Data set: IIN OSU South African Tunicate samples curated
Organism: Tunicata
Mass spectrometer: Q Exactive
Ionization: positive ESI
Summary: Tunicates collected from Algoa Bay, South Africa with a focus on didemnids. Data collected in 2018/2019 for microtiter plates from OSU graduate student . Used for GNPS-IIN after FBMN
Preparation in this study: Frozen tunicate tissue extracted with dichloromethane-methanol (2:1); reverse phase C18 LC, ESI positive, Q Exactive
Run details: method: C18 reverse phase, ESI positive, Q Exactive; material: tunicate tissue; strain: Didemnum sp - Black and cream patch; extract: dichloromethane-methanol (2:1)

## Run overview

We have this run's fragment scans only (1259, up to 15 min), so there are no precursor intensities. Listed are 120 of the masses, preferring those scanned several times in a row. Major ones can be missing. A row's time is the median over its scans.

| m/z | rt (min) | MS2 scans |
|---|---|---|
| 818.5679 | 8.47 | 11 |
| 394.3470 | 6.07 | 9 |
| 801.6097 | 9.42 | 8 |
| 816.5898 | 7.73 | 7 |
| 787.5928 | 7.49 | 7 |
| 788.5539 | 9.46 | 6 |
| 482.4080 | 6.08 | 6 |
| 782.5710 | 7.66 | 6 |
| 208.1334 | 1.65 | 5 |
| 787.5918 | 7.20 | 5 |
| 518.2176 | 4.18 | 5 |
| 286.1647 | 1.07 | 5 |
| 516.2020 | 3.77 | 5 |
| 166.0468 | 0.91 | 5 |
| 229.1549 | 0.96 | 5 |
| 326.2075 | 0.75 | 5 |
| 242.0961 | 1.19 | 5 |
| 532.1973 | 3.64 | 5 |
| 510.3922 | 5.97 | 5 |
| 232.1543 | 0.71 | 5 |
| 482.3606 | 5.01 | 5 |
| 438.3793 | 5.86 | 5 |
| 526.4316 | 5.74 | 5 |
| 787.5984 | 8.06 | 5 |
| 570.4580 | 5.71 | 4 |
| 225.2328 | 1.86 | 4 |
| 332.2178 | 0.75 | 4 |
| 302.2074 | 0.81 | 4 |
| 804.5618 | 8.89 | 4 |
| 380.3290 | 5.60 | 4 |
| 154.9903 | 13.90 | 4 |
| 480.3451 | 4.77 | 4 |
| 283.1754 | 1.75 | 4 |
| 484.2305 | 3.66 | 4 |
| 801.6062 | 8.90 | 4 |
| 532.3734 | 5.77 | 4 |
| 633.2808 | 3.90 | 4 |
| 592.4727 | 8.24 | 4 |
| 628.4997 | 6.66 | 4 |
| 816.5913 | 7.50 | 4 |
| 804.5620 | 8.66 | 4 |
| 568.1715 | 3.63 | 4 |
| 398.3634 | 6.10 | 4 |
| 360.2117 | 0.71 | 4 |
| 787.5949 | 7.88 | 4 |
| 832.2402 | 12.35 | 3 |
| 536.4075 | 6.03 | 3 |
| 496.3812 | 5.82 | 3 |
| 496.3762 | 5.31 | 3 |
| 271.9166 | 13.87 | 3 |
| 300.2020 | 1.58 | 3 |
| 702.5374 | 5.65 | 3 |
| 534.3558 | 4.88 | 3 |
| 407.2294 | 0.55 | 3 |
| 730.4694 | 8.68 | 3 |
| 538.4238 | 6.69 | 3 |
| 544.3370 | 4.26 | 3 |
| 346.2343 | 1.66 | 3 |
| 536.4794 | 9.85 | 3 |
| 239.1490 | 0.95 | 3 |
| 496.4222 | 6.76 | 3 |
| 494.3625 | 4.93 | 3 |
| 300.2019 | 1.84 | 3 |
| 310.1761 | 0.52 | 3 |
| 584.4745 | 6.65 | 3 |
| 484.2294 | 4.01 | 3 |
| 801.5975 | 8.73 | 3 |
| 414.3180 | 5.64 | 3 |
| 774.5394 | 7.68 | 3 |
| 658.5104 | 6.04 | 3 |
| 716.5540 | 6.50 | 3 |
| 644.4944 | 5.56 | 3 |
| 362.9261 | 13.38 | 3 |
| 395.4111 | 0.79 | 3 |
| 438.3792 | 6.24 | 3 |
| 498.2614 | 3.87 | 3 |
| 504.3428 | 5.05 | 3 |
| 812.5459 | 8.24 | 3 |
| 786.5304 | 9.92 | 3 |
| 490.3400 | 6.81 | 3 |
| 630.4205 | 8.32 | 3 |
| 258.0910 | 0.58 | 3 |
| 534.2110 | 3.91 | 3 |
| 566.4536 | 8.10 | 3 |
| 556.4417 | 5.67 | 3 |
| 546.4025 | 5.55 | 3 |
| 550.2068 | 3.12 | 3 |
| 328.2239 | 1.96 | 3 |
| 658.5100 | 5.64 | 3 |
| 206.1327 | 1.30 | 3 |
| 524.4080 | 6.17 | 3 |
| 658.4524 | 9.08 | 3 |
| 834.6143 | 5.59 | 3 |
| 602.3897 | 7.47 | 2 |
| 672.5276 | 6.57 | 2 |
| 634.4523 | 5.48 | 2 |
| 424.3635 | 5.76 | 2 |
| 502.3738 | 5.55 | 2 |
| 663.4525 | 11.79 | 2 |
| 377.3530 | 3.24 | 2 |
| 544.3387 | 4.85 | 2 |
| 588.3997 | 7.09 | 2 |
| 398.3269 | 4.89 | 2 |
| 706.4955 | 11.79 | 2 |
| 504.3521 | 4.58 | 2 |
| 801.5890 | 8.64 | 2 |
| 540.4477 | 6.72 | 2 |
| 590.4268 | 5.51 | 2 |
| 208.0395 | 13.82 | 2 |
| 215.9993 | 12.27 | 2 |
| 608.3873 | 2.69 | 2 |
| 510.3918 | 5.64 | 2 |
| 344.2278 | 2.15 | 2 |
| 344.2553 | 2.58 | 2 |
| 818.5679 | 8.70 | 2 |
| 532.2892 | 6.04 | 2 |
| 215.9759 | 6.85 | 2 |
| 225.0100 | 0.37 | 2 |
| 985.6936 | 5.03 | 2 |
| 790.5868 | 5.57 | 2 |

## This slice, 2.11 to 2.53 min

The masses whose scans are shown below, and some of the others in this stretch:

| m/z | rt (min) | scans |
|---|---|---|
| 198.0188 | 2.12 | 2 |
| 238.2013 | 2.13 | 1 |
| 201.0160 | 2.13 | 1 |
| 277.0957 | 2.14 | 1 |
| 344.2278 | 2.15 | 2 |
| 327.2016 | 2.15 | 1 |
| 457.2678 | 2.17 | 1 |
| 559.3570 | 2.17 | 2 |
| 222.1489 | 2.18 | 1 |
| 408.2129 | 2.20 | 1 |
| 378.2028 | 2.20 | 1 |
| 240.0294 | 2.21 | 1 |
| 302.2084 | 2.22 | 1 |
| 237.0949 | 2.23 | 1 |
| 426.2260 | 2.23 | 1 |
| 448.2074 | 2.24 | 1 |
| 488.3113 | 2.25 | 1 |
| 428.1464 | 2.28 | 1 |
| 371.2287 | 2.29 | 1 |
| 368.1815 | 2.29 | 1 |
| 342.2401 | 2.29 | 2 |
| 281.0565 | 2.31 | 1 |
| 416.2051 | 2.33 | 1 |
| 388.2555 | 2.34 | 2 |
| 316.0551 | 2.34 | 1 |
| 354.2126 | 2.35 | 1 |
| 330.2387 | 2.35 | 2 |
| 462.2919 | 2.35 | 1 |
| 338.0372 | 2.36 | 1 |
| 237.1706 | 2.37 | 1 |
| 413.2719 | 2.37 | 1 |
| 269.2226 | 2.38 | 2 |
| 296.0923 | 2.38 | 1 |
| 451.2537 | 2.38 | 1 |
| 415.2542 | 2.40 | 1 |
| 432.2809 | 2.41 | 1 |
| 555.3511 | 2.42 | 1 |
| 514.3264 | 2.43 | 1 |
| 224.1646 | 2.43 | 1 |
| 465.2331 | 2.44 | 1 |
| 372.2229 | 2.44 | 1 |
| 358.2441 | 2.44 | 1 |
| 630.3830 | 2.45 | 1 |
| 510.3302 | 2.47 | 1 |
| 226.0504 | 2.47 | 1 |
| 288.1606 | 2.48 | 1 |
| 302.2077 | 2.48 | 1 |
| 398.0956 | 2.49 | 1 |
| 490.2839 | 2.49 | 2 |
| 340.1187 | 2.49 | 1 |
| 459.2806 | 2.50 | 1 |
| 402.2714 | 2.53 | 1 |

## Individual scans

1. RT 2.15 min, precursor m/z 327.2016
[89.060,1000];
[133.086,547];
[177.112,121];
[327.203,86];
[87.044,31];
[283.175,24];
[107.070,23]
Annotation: Ion formula C14H31O8+; adduct and structure open.
Annotated peaks: 89.060: C4H9O2+ | 133.086: C6H13O3+ | 177.112: C8H17O4+ | 327.203: C14H31O8+ (precursor)

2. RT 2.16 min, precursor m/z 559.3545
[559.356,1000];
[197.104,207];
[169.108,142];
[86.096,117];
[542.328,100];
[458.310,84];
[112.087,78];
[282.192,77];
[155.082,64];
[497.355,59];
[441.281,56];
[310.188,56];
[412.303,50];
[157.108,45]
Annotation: C24H47N8O7+; most likely C24H46N8O7 as [M+H]+. No structure assigned. Class: Polypeptides.
Annotated peaks: 86.096: C5H12N+ | 112.087: C5H10N3+ | 155.082: C7H11N2O2+ | 157.108: C6H13N4O+ | 169.108: C7H13N4O+ | 197.104: C8H13N4O2+ | 441.281: C20H37N6O5+ | 458.310: C20H40N7O5+ | 497.355: C23H45N8O4+ (CH2O3 lost) | 542.328: C24H44N7O7+ (NH3 lost) | 559.356: C24H47N8O7+ (precursor)

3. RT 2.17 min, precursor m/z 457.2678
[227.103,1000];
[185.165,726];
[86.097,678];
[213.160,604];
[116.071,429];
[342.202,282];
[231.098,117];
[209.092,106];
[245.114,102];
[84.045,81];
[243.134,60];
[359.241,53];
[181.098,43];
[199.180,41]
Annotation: C21H37N4O7+; most likely C21H36N4O7 as [M+H]+. No structure assigned.
Structure candidates for C21H36N4O7 [M+H]+, most likely first: CC(C)CC(NC(=O)C(N)C(C)C)C(=O)NC(CCC(=O)O)C(=O)N1CCCC1C(=O)O (in silico), p=0.08 | CCC(C)C(NC(=O)C(N)C(C)C)C(=O)NC(CCC(=O)O)C(=O)N1CCCC1C(=O)O (in silico), p=0.05 | other, p=0.87
Annotated peaks: 84.045: C4H6NO+ | 86.097: C5H12N+ | 116.071: C5H10NO2+ | 181.098: C9H13N2O2+ | 185.165: C10H21N2O+ | 199.180: C11H23N2O+ | 209.092: C10H13N2O3+ | 213.160: C11H21N2O2+ | 227.103: C10H15N2O4+ | 231.098: C9H15N2O5+ | 243.134: C11H19N2O4+ | 245.114: C10H17N2O5+ | 342.202: C16H28N3O5+

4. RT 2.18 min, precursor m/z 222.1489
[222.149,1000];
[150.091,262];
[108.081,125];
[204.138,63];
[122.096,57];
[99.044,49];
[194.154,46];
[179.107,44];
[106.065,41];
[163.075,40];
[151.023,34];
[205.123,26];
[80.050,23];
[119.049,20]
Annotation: Ion formula C13H20NO2+; adduct and structure open.
Annotated peaks: 80.050: C5H6N+ | 99.044: C5H7O2+ | 106.065: C7H8N+ | 108.081: C7H10N+ | 119.049: C8H7O+ | 122.096: C8H12N+ | 150.091: C9H12NO+ (C4H8O lost) | 163.075: C10H11O2+ (C3H9N lost) | 179.107: C11H15O2+ (C2H5N lost) | 194.154: C12H20NO+ (CO lost) | 204.138: C13H18NO+ (H2O lost) | 205.123: C13H17O2+ (NH3 lost) | 222.149: C13H20NO2+ (precursor)

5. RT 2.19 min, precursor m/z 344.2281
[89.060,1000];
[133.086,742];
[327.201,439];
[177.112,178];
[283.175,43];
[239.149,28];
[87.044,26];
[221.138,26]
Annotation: Best structure, with high confidence: heptaethylene glycol, OCCOCCOCCOCCOCCOCCOCCO (C14H30O8, [M+NH4]+).
Structure candidates for C14H30O8 [M+NH4]+, most likely first: heptaethylene glycol, OCCOCCOCCOCCOCCOCCOCCO, p=0.96 | other, p=0.04
Annotated peaks: 89.060: C4H9O2+ from *CCOCCO | 133.086: C6H13O3+ from *CCOCCOCCO | 177.112: C8H17O4+ from *CCOCCOCCOCCO | 283.175: C12H27O7+ from *OCCOCCOCCOCCOCCOCCO | 327.201: C14H31O8+ (NH3 lost)

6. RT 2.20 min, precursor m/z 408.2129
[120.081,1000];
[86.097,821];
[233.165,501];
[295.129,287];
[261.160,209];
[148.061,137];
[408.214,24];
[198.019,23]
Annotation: C20H30N3O6+; most likely C20H29N3O6 as [M+H]+. No structure assigned. Class: Polypeptides.
Structure candidates for C20H29N3O6 [M+H]+, most likely first: Leu-Phe-Glu, CC(C)CC(N)C(=O)NC(Cc1ccccc1)C(=O)NC(CCC(=O)O)C(=O)O, p=0.28 | Ile-Phe-Glu, CCC(C)C(N)C(=O)NC(Cc1ccccc1)C(=O)NC(CCC(=O)O)C(=O)O, p=0.17 | other, p=0.55
Annotated peaks: 86.097: C5H12N+ | 120.081: C8H10N+ | 148.061: C5H10NO4+ | 233.165: C14H21N2O+ | 261.160: C15H21N2O2+ | 295.129: C14H19N2O5+ | 408.214: C20H30N3O6+ (precursor)

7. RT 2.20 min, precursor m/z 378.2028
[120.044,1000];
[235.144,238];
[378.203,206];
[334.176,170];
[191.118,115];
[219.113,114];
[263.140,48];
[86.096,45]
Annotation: Candidate ion formulas, none certain: C19H28N3O5+ 0.64. If right, neutral C19H27N3O5, [M+H]+. Assuming C19H28N3O5+: peaks explained: 334.176 C17H24N3O4+, 263.140 C14H19N2O3+, 235.144 C13H19N2O2+, 219.113 C12H15N2O2+, 191.118 C11H15N2O+, 120.044 C7H6NO+, 86.096 C5H12N+.

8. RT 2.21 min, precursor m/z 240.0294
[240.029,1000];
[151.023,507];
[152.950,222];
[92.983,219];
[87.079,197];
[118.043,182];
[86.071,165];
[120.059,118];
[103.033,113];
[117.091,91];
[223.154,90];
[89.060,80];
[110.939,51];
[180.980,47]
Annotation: Small ions: 89.060 C4H9O2+. Commonly read as 89.060 (polyethylene glycol unit), though other structures fit. Candidate ion formulas, none certain: C5H10N3O6S+ 0.17.

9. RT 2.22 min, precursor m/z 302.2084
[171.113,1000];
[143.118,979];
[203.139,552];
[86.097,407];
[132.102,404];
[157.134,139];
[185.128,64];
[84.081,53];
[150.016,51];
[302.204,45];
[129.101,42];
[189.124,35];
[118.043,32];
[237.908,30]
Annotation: C14H28N3O4+; most likely C14H27N3O4 as [M+H]+. No structure assigned.
Structure candidates for C14H27N3O4 [M+H]+, most likely first: Val-Ala-Ile, CCC(C)C(NC(=O)C(C)NC(=O)C(N)C(C)C)C(=O)O, p=0.12 | Val-Ala-Leu, CC(C)CC(NC(=O)C(C)NC(=O)C(N)C(C)C)C(=O)O, p=0.09 | other, p=0.79
Annotated peaks: 84.081: C5H10N+ | 86.097: C5H12N+ | 129.101: C6H13N2O+ | 132.102: C6H14NO2+ | 143.118: C7H15N2O+ | 157.134: C8H17N2O+ | 171.113: C8H15N2O2+ | 185.128: C9H17N2O2+ | 203.139: C9H19N2O3+ (C5H9NO lost) | 302.204: C14H28N3O4+ (precursor)

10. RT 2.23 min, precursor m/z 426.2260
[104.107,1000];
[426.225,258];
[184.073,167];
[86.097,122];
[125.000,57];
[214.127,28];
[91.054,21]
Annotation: Tentatively the lipid LPC 10:1;O (C18H36NO8P, [M+H]+).
Annotated peaks: 86.097: C5H12N+ | 104.107: C5H14NO+ | 125.000: C2H6O4P+ | 184.073: C5H15NO4P+ | 426.225: C18H37NO8P+ (precursor)

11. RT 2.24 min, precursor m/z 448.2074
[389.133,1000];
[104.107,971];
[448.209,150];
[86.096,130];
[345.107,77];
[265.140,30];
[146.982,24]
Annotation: Appears at about the same time as scan 10, and together they fit one molecule, C18H36NO8P, as [M+H]+ there and [M+Na]+ here. That would make the ion C18H36NNaO8P+.
Annotated peaks: 86.096: C5H12N+ | 104.107: C5H14NO+ | 345.107: C13H23NaO7P+ | 389.133: C15H27NaO8P+ (C3H9N lost) | 448.209: C18H36NNaO8P+ (precursor)

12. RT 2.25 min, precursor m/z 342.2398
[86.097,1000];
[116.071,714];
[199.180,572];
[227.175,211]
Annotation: C17H32N3O4+; most likely C17H31N3O4 as [M+H]+. No structure assigned.
Structure candidates for C17H31N3O4 [M+H]+, most likely first: Ile-Ile-Pro, CCC(C)C(N)C(=O)NC(C(=O)N1CCCC1C(=O)O)C(C)CC, p=0.10 | Leu-Leu-Pro, CC(C)CC(N)C(=O)NC(CC(C)C)C(=O)N1CCCC1C(=O)O, p=0.06 | Leu-Ile-Pro, CCC(C)C(NC(=O)C(N)CC(C)C)C(=O)N1CCCC1C(=O)O, p=0.05 | Ile-Leu-Pro, CCC(C)C(N)C(=O)NC(CC(C)C)C(=O)N1CCCC1C(=O)O, p=0.05 | other, p=0.74
Annotated peaks: 86.097: C5H12N+ | 116.071: C5H10NO2+ | 199.180: C11H23N2O+ | 227.175: C12H23N2O2+

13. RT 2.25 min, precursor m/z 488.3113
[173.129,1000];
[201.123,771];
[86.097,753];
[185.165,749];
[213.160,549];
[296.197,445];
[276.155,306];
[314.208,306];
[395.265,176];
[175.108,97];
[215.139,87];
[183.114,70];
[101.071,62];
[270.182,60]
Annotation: Small ions: 101.071 C4H9N2O+, 86.097 C5H12N+. Commonly read as 86.097 (leucine or isoleucine immonium), though other structures fit. Candidate ion formulas, none certain: C27H42N3O5+ 0.15.

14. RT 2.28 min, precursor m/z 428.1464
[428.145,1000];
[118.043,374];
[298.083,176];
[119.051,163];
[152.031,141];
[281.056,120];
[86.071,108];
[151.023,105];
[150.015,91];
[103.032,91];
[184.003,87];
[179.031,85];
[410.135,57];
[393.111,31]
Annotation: Precursor loses H2O to 410.135.

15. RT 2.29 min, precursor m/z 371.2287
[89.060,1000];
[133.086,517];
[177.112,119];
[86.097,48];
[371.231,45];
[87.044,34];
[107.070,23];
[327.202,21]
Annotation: Best structure, with high confidence: Octaethylene glycol, OCCOCCOCCOCCOCCOCCOCCOCCO (C16H34O9, [M+H]+). Class: Organooxygen compounds.
Structure candidates for C16H34O9 [M+H]+, most likely first: Octaethylene glycol, OCCOCCOCCOCCOCCOCCOCCOCCO, p=0.92 | other, p=0.08
Annotated peaks: 89.060: C4H9O2+ from *CCOCCO | 133.086: C6H13O3+ from *CCOCCOCCO | 177.112: C8H17O4+ from *CCOCCOCCOCCO | 371.231: C16H35O9+ (precursor)

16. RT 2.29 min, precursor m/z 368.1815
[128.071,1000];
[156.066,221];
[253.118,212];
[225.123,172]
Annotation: C17H26N3O6+; most likely C17H25N3O6 as [M+H]+. No structure assigned.
Structure candidates for C17H25N3O6 [M+H]+, most likely first: COC(=O)N1CCCC1C(=O)N1CCCC1C(=O)N1CCCC1C(=O)O (in silico), p=0.17 | other, p=0.83
Annotated peaks: 128.071: C6H10NO2+ | 156.066: C7H10NO3+ | 225.123: C11H17N2O3+ | 253.118: C12H17N2O4+

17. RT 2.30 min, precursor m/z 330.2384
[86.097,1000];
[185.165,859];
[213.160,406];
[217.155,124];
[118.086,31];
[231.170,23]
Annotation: [M+H]+ of C16H31N3O4; a weak lead is Ile-Val-Val, CCC(C)C(N)C(=O)NC(C(=O)NC(C(=O)O)C(C)C)C(C)C or something close to it. Class: Polypeptides.
Structure candidates for C16H31N3O4 [M+H]+, most likely first: Ile-Val-Val, CCC(C)C(N)C(=O)NC(C(=O)NC(C(=O)O)C(C)C)C(C)C, p=0.22 | Leu-Val-Val, CC(C)CC(N)C(=O)NC(C(=O)NC(C(=O)O)C(C)C)C(C)C, p=0.19 | Val-Leu-Val, CC(C)CC(NC(=O)C(N)C(C)C)C(=O)NC(C(=O)O)C(C)C, p=0.03 | other, p=0.56
Annotated peaks: 86.097: C5H12N+ | 185.165: C10H21N2O+ | 213.160: C11H21N2O2+ | 217.155: C10H21N2O3+

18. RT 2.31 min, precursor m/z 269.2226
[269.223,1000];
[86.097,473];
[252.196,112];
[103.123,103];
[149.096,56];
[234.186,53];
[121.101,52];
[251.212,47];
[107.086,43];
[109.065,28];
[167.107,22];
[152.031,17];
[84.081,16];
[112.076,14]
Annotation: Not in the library, but it fragments like 3-hydroxydecanoyl cadaverine (CCCCCCCC(O)CC(=O)NCCCCCN) offset by -4.0313 = -H4. Formula C15H28N2O2, [M+H]+. The link is tentative.
Annotated peaks: 84.081: C5H10N+ | 86.097: C5H12N+ | 103.123: C5H15N2+ | 107.086: C8H11+ | 112.076: C6H10NO+ | 234.186: C15H24NO+ (H2O + NH3 lost) | 251.212: C15H27N2O+ (H2O lost) | 252.196: C15H26NO2+ (NH3 lost) | 269.223: C15H29N2O2+ (precursor)

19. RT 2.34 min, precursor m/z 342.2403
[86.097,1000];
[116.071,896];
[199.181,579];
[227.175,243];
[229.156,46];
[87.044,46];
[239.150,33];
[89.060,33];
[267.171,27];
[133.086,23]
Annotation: [M+H]+ of C17H31N3O4; a weak lead is Ile-Ile-Pro, CCC(C)C(N)C(=O)NC(C(=O)N1CCCC1C(=O)O)C(C)CC or something close to it.
Structure candidates for C17H31N3O4 [M+H]+, most likely first: Ile-Ile-Pro, CCC(C)C(N)C(=O)NC(C(=O)N1CCCC1C(=O)O)C(C)CC, p=0.25 | Ile-Leu-Pro, CCC(C)C(N)C(=O)NC(CC(C)C)C(=O)N1CCCC1C(=O)O, p=0.08 | Leu-Ile-Pro, CCC(C)C(NC(=O)C(N)CC(C)C)C(=O)N1CCCC1C(=O)O, p=0.05 | Leu-Leu-Pro, CC(C)CC(N)C(=O)NC(CC(C)C)C(=O)N1CCCC1C(=O)O, p=0.05 | other, p=0.57
Annotated peaks: 86.097: C5H12N+ | 87.044: C4H7O2+ | 116.071: C5H10NO2+ | 199.181: C11H23N2O+ | 227.175: C12H23N2O2+

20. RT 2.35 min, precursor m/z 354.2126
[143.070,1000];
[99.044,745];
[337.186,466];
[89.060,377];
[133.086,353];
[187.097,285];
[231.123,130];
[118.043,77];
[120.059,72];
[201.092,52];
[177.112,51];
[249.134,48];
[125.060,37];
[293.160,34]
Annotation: C15H32NO8+; most likely C15H28O8 as [M+NH4]+. No structure assigned.
Annotated peaks: 89.060: C4H9O2+ | 99.044: C5H7O2+ | 133.086: C6H13O3+ | 143.070: C7H11O3+ | 177.112: C8H17O4+ | 187.097: C9H15O4+ | 249.134: C11H21O6+ | 337.186: C15H29O8+ (NH3 lost)

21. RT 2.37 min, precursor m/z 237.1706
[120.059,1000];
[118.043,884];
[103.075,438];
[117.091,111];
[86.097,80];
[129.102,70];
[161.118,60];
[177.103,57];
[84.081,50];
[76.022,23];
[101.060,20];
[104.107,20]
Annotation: Tentative composition C11H25O5+. The call may need more than this one scan. Much of the strong signal is not assigned to this ion.

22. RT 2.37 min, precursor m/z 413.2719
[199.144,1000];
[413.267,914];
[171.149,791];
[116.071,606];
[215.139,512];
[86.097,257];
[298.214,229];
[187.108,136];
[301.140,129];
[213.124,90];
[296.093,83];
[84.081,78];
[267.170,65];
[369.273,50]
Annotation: Small ions: 116.071 C5H10NO2+, 86.097 C5H12N+, 84.081 C5H10N+. Commonly read as 86.097 (leucine or isoleucine immonium), though other structures fit.

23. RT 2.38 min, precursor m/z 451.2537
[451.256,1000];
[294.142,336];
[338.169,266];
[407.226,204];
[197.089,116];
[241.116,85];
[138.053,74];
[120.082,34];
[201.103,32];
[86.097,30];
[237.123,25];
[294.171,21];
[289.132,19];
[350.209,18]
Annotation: Small ions: 120.082 C8H10N+, 86.097 C5H12N+.

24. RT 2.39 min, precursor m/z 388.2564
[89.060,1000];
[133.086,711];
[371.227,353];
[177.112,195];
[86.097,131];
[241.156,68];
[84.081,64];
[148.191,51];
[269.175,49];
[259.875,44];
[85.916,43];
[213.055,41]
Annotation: Elutes with scan 15, and the two masses fit one molecule, C16H34O9, as [M+H]+ there and [M+NH4]+ here. [M+NH4]+ of C16H34O9, probably Octaethylene glycol, OCCOCCOCCOCCOCCOCCOCCOCCO.
Structure candidates for C16H34O9 [M+NH4]+, most likely first: Octaethylene glycol, OCCOCCOCCOCCOCCOCCOCCOCCO, p=0.89 | other, p=0.11
Annotated peaks: 89.060: C4H9O2+ from *CCOCCO | 133.086: C6H13O3+ from *CCOCCOCCO | 177.112: C8H17O4+ from *CCOCCOCCOCCO | 269.175: C15H25O4+ | 371.227: C16H35O9+ (NH3 lost)

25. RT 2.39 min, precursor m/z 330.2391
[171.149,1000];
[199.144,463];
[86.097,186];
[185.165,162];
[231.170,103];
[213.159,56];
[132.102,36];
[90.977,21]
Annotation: C16H32N3O4+; most likely C16H31N3O4 as [M+H]+. No structure assigned.
Structure candidates for C16H31N3O4 [M+H]+, most likely first: Val-Val-Ile, CCC(C)C(NC(=O)C(NC(=O)C(N)C(C)C)C(C)C)C(=O)O, p=0.25 | Val-Val-Leu, CC(C)CC(NC(=O)C(NC(=O)C(N)C(C)C)C(C)C)C(=O)O, p=0.16 | other, p=0.59
Annotated peaks: 86.097: C5H12N+ | 171.149: C9H19N2O+ | 185.165: C10H21N2O+ | 199.144: C10H19N2O2+ | 213.159: C11H21N2O2+ | 231.170: C11H23N2O3+ (C5H9NO lost)

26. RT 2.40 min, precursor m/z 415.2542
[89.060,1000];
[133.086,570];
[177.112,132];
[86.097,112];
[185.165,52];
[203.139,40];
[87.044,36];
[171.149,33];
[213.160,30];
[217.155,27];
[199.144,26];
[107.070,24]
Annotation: Small ions: 89.060 C4H9O2+, 86.097 C5H12N+. Commonly read as 89.060 (polyethylene glycol unit), though other structures fit.

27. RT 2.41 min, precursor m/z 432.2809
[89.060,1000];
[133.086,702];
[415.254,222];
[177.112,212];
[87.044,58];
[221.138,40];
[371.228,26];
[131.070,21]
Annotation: [M+NH4]+ of C18H38O10, probably Nonaethylene glycol, OCCOCCOCCOCCOCCOCCOCCOCCOCCO.
Structure candidates for C18H38O10 [M+NH4]+, most likely first: Nonaethylene glycol, OCCOCCOCCOCCOCCOCCOCCOCCOCCO, p=0.88 | other, p=0.12
Annotated peaks: 87.044: C4H7O2+ | 89.060: C4H9O2+ from *CCOCCO | 133.086: C6H13O3+ from *CCOCCOCCO | 177.112: C8H17O4+ from *CCOCCOCCOCCO | 221.138: C10H21O5+ from *CCOCCOCCOCCOCCO | 415.254: C18H39O10+ (NH3 lost)

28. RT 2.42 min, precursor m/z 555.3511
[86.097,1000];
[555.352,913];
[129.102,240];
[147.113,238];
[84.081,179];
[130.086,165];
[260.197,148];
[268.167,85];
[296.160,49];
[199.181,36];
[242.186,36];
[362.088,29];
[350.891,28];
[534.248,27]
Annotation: Tentative composition C26H47N6O7+.
Annotated peaks: 84.081: C5H10N+ | 86.097: C5H12N+ | 129.102: C6H13N2O+ | 130.086: C6H12NO2+ | 147.113: C6H15N2O2+ | 260.197: C12H26N3O3+ | 296.160: C14H22N3O4+ | 555.352: C26H47N6O7+ (precursor)

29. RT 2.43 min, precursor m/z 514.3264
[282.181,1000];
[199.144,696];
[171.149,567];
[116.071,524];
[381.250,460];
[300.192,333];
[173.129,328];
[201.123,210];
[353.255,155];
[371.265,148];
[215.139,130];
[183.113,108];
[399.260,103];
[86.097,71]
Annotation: Small ions: 116.071 C5H10NO2+, 86.097 C5H12N+.

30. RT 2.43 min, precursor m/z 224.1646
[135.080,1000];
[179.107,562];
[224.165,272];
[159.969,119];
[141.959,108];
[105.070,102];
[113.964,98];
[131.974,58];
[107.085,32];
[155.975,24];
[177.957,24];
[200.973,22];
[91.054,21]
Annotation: Ion formula C13H22NO2+; adduct and structure open.
Annotated peaks: 105.070: C8H9+ | 135.080: C9H11O+ (C4H11NO lost) | 179.107: C11H15O2+ (C2H7N lost) | 224.165: C13H22NO2+ (precursor)

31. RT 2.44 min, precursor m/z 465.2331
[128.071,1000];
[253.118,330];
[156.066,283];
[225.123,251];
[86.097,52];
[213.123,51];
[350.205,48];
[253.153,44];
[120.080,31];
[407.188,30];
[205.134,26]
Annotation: Small ions: 156.066 C7H10NO3+, 86.097 C5H12N+.

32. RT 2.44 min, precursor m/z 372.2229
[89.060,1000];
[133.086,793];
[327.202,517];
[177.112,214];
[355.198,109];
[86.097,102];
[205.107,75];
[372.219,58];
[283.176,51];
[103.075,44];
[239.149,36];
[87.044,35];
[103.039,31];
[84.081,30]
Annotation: C15H34NO9+; most likely C15H30O9 as [M+NH4]+. No structure assigned.
Structure candidates for C15H30O9 [M+NH4]+, most likely first: O=C(O)CCOCCOCCOCCOCCOCCOCCO, p=0.43 | COC(=O)COCCOCCOCCOCCOCCOCCO, p=0.09 | other, p=0.48
Annotated peaks: 89.060: C4H9O2+ | 103.075: C5H11O2+ | 133.086: C6H13O3+ | 177.112: C8H17O4+ | 283.176: C12H27O7+ (C3H7NO2 lost) | 327.202: C14H31O8+ (CH3NO lost) | 355.198: C15H31O9+ (NH3 lost) | 372.219: C15H34NO9+ (precursor)

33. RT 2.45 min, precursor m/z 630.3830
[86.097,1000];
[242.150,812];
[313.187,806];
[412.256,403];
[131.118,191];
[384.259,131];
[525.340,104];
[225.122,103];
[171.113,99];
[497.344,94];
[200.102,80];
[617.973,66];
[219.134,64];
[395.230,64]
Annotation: C28H52N7O9+; most likely C28H51N7O9 as [M+H]+. No structure assigned.
Annotated peaks: 86.097: C5H12N+ | 131.118: C6H15N2O+ | 171.113: C8H15N2O2+ | 219.134: C9H19N2O4+ | 242.150: C11H20N3O3+ | 525.340: C25H45N6O6+

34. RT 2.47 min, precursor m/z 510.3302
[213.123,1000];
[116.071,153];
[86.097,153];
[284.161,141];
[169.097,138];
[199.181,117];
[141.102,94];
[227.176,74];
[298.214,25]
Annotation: C25H44N5O6+; most likely C25H43N5O6 as [M+H]+. No structure assigned. Class: Polypeptides.
Annotated peaks: 86.097: C5H12N+ | 116.071: C5H10NO2+ | 141.102: C7H13N2O+ | 169.097: C8H13N2O2+ | 199.181: C11H23N2O+ | 213.123: C10H17N2O3+ | 227.176: C12H23N2O2+ | 284.161: C13H22N3O4+

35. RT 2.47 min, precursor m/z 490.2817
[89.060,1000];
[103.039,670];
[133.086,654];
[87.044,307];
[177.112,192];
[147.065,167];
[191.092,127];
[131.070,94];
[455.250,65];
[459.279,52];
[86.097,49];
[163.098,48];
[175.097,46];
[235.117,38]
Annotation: Small ions: 103.039 C4H7O3+, 89.060 C4H9O2+, 87.044 C4H7O2+. Commonly read as 89.060 (polyethylene glycol unit), though other structures fit. Candidate ion formulas, none certain: C27H40NO7+ 0.35.

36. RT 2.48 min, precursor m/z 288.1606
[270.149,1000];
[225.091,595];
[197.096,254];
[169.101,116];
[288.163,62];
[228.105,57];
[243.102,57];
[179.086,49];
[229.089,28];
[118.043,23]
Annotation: Tentative composition C17H22NO3+.
Structure candidates for C17H21NO3 [M+H]+, most likely first: galanthamine, COc1ccc2c3c1OC1CC(O)C=CC31CCN(C)C2, p=0.12 | other, p=0.88
Annotated peaks: 169.101: C13H13+ | 179.086: C14H11+ | 197.096: C14H13O+ (C3H9NO2 lost) | 225.091: C15H13O2+ | 243.102: C15H15O3+ (C2H7N lost) | 270.149: C17H20NO2+ (H2O lost) | 288.163: C17H22NO3+ (precursor)

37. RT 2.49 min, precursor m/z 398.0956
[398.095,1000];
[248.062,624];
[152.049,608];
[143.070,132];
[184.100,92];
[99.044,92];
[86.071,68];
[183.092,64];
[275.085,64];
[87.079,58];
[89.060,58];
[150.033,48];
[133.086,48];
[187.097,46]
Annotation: Small ions: 89.060 C4H9O2+. Candidate ion formulas, none certain: C12H21N3O10P+ 0.10.

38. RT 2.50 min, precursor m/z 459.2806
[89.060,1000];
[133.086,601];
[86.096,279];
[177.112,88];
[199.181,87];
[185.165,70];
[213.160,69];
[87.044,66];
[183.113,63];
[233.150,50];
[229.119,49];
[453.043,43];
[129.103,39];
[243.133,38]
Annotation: Small ions: 89.060 C4H9O2+, 87.044 C4H7O2+, 86.096 C5H12N+. Commonly read as 89.060 (polyethylene glycol unit), 86.096 (leucine or isoleucine immonium), though other structures fit.

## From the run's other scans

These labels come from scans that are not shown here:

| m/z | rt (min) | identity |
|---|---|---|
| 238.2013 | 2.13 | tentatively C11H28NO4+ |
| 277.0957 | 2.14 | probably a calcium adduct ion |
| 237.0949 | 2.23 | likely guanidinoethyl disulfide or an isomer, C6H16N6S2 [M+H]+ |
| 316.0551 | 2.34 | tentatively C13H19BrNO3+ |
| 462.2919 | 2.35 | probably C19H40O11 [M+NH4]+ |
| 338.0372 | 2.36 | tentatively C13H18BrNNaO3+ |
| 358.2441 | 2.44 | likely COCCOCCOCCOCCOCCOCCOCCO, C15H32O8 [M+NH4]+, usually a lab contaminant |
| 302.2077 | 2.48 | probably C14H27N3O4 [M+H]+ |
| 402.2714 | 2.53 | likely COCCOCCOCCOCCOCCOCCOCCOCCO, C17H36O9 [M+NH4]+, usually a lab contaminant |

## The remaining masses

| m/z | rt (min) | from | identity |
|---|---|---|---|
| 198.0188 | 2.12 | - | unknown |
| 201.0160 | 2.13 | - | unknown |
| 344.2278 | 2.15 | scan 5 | heptaethylene glycol, C14H30O8 [M+NH4]+, usually a lab contaminant |
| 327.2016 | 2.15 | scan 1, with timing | probably [M+H]+ of the molecule that gives 344.2278 (heptaethylene glycol), usually a lab contaminant |
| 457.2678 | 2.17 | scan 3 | probably C21H36N4O7 [M+H]+ |
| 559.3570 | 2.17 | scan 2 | probably C24H46N8O7 [M+H]+ |
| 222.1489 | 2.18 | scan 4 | C13H20NO2+ |
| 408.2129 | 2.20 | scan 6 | probably C20H29N3O6 [M+H]+ |
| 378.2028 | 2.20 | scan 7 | unknown |
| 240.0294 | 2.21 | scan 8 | unknown |
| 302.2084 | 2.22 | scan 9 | probably C14H27N3O4 [M+H]+ |
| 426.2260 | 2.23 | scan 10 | tentatively LPC 10:1;O, C18H36NO8P [M+H]+ |
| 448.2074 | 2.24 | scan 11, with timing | probably [M+Na]+ of the molecule that gives 426.2260 (tentatively LPC 10:1;O) |
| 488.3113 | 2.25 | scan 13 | unknown |
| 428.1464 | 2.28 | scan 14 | unknown |
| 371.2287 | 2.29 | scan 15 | Octaethylene glycol, C16H34O9 [M+H]+, usually a lab contaminant |
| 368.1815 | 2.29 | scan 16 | probably C17H25N3O6 [M+H]+ |
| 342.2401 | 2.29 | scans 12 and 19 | tentatively Ile-Ile-Pro or an isomer, C17H31N3O4 [M+H]+ |
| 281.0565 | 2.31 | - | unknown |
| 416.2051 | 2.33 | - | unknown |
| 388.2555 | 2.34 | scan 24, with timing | probably [M+NH4]+ of the molecule that gives 371.2287 (Octaethylene glycol), usually a lab contaminant |
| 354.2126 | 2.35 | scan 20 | probably C15H28O8 [M+NH4]+ |
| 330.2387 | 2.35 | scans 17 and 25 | tentatively Ile-Val-Val or an isomer, C16H31N3O4 [M+H]+ |
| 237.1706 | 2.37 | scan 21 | tentatively C11H25O5+ (the spectrum may be mixed) |
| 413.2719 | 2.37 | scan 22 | unknown |
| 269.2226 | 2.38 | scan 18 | probably C15H28N2O2 [M+H]+ |
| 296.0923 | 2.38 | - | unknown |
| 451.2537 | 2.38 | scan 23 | unknown |
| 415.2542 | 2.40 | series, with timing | probably [M+H]+ of the molecule that gives 432.2809 (likely Nonaethylene glycol), usually a lab contaminant |
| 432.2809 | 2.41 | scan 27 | likely Nonaethylene glycol, C18H38O10 [M+NH4]+, usually a lab contaminant |
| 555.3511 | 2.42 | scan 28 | tentatively C26H47N6O7+ |
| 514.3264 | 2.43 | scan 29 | unknown |
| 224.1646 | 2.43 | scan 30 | C13H22NO2+ |
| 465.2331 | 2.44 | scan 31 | unknown |
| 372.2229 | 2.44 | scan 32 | probably C15H30O9 [M+NH4]+ |
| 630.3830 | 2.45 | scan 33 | probably C28H51N7O9 [M+H]+ |
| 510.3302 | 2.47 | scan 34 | probably C25H43N5O6 [M+H]+ |
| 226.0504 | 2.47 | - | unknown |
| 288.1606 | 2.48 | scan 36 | tentatively C17H22NO3+ |
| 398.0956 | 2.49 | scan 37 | unknown |
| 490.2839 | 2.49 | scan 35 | unknown |
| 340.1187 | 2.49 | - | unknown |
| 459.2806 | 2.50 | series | probably an ethoxylated polymer, one of a series with steps of C2H4O |

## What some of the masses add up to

- At 2.15 min, 2 masses probably come from one molecule, heptaethylene glycol (C14H30O8), usually a lab contaminant: 344.2278 [M+NH4]+ and 327.2016 [M+H]+.
- At 2.23 min, 2 masses probably come from one molecule, tentatively LPC 10:1;O (C18H36NO8P): 426.2260 [M+H]+ and 448.2074 [M+Na]+.
- At 2.29 min, 2 masses probably come from one molecule, Octaethylene glycol (C16H34O9), usually a lab contaminant: 371.2287 [M+H]+ and 388.2555 [M+NH4]+.
- At 2.41 min, 2 masses probably come from one molecule, likely Nonaethylene glycol (C18H38O10), usually a lab contaminant: 432.2809 [M+NH4]+ and 415.2542 [M+H]+.